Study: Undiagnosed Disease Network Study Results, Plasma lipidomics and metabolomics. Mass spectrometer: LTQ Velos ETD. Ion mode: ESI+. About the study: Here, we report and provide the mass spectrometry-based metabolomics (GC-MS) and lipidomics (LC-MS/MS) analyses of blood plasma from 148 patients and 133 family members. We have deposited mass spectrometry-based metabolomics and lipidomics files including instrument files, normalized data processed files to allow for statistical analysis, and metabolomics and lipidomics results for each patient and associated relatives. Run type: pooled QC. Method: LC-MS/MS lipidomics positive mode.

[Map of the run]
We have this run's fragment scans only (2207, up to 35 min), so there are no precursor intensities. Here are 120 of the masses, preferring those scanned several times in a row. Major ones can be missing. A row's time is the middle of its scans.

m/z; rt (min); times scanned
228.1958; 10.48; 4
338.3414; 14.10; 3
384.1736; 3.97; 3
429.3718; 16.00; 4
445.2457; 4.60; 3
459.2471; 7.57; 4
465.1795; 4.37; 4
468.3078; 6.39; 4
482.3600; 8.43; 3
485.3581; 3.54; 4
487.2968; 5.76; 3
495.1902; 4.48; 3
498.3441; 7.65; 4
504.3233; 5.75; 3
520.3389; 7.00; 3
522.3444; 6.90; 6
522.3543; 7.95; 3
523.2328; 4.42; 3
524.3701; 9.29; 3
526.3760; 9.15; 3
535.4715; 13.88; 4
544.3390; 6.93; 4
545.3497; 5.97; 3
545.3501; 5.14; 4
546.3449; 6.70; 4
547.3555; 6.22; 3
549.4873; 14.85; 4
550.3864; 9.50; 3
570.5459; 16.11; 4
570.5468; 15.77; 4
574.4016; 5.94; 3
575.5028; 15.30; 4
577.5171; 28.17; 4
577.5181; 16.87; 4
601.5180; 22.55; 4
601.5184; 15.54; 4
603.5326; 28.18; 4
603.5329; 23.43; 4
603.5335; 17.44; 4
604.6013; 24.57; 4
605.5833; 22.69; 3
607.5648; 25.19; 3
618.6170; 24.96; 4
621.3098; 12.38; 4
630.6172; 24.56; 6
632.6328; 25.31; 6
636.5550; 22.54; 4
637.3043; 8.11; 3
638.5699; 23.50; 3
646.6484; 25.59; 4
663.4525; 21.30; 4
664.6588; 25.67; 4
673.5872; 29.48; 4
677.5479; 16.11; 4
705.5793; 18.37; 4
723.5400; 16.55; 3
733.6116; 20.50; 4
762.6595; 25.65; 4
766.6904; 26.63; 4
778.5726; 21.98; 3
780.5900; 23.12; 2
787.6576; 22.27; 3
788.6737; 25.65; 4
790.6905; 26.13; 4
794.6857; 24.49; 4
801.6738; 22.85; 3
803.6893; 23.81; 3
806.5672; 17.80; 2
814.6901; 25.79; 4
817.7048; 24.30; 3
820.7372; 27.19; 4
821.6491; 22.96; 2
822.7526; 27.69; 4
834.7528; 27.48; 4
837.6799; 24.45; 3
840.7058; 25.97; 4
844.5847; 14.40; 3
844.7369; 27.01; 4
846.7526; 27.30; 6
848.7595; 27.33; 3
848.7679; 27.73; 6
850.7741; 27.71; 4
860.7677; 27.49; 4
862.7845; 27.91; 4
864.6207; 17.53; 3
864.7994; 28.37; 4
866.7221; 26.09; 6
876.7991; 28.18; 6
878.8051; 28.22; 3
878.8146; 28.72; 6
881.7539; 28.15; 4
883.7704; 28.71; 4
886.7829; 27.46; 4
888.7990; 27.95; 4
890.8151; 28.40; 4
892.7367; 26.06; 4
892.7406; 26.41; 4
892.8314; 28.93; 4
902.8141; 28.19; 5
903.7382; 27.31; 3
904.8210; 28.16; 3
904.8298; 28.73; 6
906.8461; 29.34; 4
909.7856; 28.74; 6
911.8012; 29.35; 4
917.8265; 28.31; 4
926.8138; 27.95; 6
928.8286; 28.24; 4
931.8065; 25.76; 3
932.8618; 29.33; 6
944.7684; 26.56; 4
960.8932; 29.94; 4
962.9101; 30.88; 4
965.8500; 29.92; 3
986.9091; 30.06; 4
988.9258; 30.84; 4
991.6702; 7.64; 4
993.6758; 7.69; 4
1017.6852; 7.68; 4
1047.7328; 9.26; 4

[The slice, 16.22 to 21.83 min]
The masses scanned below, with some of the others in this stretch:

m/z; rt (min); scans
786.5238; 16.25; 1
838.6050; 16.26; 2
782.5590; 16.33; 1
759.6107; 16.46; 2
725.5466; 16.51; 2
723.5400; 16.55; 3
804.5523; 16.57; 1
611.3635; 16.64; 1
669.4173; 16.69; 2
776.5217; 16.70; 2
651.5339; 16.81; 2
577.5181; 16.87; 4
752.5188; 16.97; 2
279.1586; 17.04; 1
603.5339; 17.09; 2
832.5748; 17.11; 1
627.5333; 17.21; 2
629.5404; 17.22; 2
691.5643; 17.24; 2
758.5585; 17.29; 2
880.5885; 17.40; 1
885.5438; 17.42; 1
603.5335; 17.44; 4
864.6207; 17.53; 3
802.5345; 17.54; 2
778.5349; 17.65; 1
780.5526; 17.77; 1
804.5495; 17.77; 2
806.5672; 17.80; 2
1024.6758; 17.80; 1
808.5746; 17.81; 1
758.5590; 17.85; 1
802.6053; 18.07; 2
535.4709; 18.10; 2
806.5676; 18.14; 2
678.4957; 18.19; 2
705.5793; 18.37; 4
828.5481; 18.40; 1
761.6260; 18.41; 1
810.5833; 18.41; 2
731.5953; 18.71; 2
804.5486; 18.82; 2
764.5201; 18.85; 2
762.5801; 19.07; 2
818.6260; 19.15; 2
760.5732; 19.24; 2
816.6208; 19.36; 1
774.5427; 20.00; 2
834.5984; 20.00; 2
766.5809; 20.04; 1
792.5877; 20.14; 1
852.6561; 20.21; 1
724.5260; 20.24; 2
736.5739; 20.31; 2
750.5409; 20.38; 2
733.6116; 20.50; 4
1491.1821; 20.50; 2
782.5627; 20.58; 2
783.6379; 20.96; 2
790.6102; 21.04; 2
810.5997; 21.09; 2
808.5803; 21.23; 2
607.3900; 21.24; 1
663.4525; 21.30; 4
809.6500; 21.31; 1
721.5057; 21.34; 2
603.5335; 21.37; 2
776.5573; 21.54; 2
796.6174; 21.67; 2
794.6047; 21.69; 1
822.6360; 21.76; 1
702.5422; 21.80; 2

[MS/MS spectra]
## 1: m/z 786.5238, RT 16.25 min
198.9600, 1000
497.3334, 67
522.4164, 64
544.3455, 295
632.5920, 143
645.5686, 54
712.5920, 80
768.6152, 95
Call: Tentative composition C40H78NNaO10P+.

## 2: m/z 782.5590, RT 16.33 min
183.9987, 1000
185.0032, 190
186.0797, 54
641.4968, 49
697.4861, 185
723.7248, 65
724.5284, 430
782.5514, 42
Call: Tentative composition C44H79NO8P+. What was isolated is the M+2 isotope of that ion.

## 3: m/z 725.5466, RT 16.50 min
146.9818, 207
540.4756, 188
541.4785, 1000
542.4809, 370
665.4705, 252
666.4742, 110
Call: Probably SM 34:2;O2, C39H77N2O6P, as [M+Na]+. What was isolated is the M+2 isotope of that ion.

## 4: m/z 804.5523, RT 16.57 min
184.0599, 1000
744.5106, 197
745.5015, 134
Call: Probably PC 38:7, C46H78NO8P, as [M+H]+. This scan alone may not settle the call.
Peak assignments: 184.0599: C8H10NO4+; 744.5106: C44H73O7P+•; 745.5015: C43H72NO7P+•

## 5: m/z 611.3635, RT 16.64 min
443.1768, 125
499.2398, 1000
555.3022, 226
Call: Tentative composition C40H52O3P+. Class: Benzene and substituted derivatives.
Chance of each structure for C40H51O3P [M+H]+: 0.10 CC(C)(C)c1ccc(OP(Oc2ccc(-c3ccccc3)cc2)Oc2ccc(C(C)(C)C)cc2C(C)(C)C)c(C(C)(C)C)c1 (in silico); 0.90 something else
Peak assignments: 443.1768: C28H28O3P+; 499.2398: C32H36O3P+; 555.3022: C36H44O3P+ (loss of C4H8)

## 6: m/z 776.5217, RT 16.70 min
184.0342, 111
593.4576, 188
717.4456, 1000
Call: Likely formula C42H76NO8P ([M+Na]+, ion C42H76NNaO8P+). Class: Glycerophospholipids. This scan alone may not settle the call.
Peak assignments: 593.4576: C39H61O4+; 717.4456: C39H67NaO8P+ (loss of C3H9N)

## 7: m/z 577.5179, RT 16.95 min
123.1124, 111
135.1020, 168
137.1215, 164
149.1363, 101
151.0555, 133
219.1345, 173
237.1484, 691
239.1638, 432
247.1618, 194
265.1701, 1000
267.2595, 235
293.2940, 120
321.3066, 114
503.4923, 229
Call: Ion formula C37H69O4+; adduct and structure open. This scan alone may not settle the call.

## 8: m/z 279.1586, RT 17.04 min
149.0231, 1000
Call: Likely formula C16H22O4 ([M+H]+, ion C16H23O4+). Class: Benzene and substituted derivatives.
Chance of each structure for C16H22O4 [M+H]+: 0.29 Dibutyl phthalate, CCCCOC(=O)c1ccccc1C(=O)OCCCC; 0.09 Diisobutyl phthalate, CC(C)COC(=O)c1ccccc1C(=O)OCC(C)C; 0.06 Octyl hydrogen phthalate, CCCCCCCCOC(=O)c1ccccc1C(=O)O; 0.56 something else
Peak assignments: 149.0231: C8H5O3+

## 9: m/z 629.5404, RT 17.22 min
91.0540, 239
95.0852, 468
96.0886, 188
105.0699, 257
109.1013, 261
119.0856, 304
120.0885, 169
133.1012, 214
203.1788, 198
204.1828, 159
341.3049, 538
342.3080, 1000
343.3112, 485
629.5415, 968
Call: Tentative composition C41H71O4+. What was isolated is the M+2 isotope of that ion.

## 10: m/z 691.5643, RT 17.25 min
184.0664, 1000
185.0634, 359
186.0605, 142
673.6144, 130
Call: Likely inorganic or metal-containing ion. This scan alone may not settle the call.

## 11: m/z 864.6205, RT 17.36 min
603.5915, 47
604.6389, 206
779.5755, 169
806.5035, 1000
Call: Tentative composition C46H90NO11S+. This scan alone may not settle the call. Some main peaks are unassigned, so the spectrum may be mixed.

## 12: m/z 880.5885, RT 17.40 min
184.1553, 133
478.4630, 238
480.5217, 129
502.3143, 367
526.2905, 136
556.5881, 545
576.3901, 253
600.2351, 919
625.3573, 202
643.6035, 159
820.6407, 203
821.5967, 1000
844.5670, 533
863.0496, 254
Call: Tentative composition C45H87NO13P+.

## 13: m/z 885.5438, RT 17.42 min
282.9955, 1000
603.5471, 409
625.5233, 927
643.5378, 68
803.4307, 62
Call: Tentative composition C45H83NaO13P+. This scan alone may not settle the call.

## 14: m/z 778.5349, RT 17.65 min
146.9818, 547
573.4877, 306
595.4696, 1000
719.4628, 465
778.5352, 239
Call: Tentative composition C42H78NNaO8P+. Class: Glycerophospholipids.
Peak assignments: 146.9818: C2H5NaO4P+; 573.4877: C37H65O4+; 719.4628: C39H69NaO8P+ (loss of C3H9N); 778.5352: precursor

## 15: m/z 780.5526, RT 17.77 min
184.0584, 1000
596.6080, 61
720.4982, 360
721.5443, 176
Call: Tentative composition C44H79NO8P+.

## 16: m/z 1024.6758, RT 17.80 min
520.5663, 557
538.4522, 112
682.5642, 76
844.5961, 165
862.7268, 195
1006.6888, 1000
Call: Tentative composition C52H98NO18+. This scan alone may not settle the call. Some main peaks are unassigned, so the spectrum may be mixed.

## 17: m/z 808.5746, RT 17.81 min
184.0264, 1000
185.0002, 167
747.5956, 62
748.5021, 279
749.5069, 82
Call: Tentative composition C46H81NO8P+. What was isolated is the M+2 isotope of that ion.

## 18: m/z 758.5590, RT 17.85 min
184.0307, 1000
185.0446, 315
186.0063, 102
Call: Formula candidates: C44H77N3O5P+, score 0.33; C42H80NO8S+, score 0.10.

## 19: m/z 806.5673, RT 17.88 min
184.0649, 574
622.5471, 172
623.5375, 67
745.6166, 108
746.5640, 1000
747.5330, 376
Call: Tentative composition C46H81NO8P+.
Peak assignments: 747.5330: C44H76O7P+ (loss of C2H5NO)

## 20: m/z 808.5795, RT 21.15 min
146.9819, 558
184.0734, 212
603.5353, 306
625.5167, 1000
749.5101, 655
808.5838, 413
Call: Tentative composition C44H84NNaO8P+. Class: Glycerophospholipids.
Peak assignments: 146.9819: C2H5NaO4P+; 603.5353: C39H71O4+; 749.5101: C41H75NaO8P+ (loss of C3H9N); 808.5838: precursor

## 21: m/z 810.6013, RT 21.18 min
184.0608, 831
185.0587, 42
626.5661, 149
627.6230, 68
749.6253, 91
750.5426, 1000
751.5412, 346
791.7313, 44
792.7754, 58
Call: Probably PC 38:4, C46H84NO8P, as [M+H]+.
Peak assignments: 184.0608: C8H10NO4+; 185.0587: C12H9O2+; 626.5661: C45H72N+; 750.5426: C43H77NO7P+ (loss of C3H8O)

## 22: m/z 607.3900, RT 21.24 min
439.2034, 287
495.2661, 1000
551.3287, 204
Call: Likely formula C38H55O4P ([M+H]+, ion C38H56O4P+). Class: Organic phosphoric acids and derivatives.
Chance of each structure for C38H55O4P [M+H]+: 0.16 CC(C)(C)c1ccc(OP(=O)(Oc2ccc(C(C)(C)C)cc2C(C)(C)C)Oc2ccc(C(C)(C)C)cc2C(C)(C)C)cc1 (in silico); 0.04 (2-tert-butylphenyl) bis(2,4-ditert-butylphenyl) phosphate, CC(C)(C)c1ccc(OP(=O)(Oc2ccccc2C(C)(C)C)Oc2ccc(C(C)(C)C)cc2C(C)(C)C)c(C(C)(C)C)c1; 0.80 something else
Peak assignments: 439.2034: C26H32O4P+; 495.2661: C30H40O4P+; 551.3287: C34H48O4P+ (loss of C4H8)

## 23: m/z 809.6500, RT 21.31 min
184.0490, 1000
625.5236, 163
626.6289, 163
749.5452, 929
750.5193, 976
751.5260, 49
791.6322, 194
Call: Tentative composition C47H90N2O6P+. This scan alone may not settle the call. Some main peaks are unassigned, so the spectrum may be mixed.

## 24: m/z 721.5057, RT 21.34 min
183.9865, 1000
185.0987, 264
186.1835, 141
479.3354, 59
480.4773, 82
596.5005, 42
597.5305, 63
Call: Tentative composition C38H73O12+. This scan alone may not settle the call.

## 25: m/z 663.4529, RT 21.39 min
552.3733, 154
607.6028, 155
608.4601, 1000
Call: Ion formula C42H64O4P+; adduct and structure open. This scan alone may not settle the call. Some main peaks are unassigned, so the spectrum may be mixed.

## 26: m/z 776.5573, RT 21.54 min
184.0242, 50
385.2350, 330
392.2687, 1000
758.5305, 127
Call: Tentative composition C45H79NO7P+. Class: Glycerophospholipids. This scan alone may not settle the call.
Peak assignments: 385.2350: C17H38O7P+

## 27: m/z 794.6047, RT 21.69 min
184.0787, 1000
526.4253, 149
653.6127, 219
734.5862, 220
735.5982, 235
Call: Tentative composition C46H85NO7P+. This scan alone may not settle the call. Some main peaks are unassigned, so the spectrum may be mixed.

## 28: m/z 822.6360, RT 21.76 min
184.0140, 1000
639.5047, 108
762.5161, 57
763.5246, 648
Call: Tentative composition C48H89NO7P+. This scan alone may not settle the call.

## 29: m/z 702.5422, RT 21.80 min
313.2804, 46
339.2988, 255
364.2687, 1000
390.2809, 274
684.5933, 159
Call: Tentative composition C39H77NO7P+.

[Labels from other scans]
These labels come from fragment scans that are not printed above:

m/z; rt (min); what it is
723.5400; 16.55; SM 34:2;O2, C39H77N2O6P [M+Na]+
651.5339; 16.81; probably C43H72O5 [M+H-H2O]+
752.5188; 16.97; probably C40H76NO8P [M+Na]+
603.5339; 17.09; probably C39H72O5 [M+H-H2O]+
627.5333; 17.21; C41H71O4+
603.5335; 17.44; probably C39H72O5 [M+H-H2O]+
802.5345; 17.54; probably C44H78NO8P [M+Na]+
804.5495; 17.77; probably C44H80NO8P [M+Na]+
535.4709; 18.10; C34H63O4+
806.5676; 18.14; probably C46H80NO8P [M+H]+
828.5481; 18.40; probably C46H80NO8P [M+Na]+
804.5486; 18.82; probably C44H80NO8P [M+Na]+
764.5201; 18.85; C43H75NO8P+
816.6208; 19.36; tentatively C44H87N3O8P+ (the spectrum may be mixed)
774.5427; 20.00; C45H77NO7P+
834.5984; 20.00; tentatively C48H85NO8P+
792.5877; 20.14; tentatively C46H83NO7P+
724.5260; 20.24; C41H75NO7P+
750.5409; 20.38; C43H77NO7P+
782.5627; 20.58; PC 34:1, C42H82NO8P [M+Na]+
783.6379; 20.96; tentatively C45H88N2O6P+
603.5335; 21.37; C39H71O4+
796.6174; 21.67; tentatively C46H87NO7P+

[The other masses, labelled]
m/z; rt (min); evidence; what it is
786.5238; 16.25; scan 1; tentatively C40H78NNaO10P+
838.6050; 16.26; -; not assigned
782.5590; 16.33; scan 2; perhaps an isotope peak of C44H79NO8P+
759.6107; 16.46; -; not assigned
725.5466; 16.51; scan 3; perhaps an isotope peak of C39H77N2NaO6P+
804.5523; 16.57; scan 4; likely PC 38:7, C46H78NO8P [M+H]+
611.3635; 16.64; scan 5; tentatively C40H52O3P+
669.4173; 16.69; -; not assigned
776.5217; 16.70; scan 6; probably C42H76NO8P [M+Na]+
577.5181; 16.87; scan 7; probably C37H69O4+
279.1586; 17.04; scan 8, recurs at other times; probably C16H22O4 [M+H]+ (perhaps background, or a peak's tail)
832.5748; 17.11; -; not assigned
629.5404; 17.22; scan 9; perhaps an isotope peak of C41H71O4+
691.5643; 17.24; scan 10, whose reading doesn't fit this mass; not assigned
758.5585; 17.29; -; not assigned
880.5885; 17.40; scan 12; tentatively C45H87NO13P+
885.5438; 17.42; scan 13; tentatively C45H83NaO13P+
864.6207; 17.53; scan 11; tentatively C46H90NO11S+ (the spectrum may be mixed)
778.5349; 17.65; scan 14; tentatively C42H78NNaO8P+
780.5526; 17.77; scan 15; tentatively C44H79NO8P+
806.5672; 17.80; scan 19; tentatively C46H81NO8P+
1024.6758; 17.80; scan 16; tentatively C52H98NO18+ (the spectrum may be mixed)
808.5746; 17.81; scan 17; perhaps an isotope peak of C46H81NO8P+
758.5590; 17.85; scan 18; not assigned
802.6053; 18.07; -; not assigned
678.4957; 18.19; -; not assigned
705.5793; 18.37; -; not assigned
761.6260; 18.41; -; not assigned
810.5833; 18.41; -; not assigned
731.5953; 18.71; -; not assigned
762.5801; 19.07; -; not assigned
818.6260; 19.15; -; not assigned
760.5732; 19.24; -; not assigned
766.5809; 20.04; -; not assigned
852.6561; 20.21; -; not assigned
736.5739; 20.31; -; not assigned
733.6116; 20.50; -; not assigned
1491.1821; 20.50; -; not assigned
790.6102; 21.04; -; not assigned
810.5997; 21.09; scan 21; likely PC 38:4, C46H84NO8P [M+H]+
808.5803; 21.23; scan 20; tentatively C44H84NNaO8P+
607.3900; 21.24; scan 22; probably C38H55O4P [M+H]+
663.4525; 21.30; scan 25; probably C42H64O4P+ (the spectrum may be mixed)
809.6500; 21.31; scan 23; tentatively C47H90N2O6P+ (the spectrum may be mixed)
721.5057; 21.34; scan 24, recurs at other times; tentatively C38H73O12+ (perhaps background, or a peak's tail)
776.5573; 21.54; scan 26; tentatively C45H79NO7P+
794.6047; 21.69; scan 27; tentatively C46H85NO7P+ (the spectrum may be mixed)
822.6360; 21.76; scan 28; tentatively C48H89NO7P+
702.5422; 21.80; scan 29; tentatively C39H77NO7P+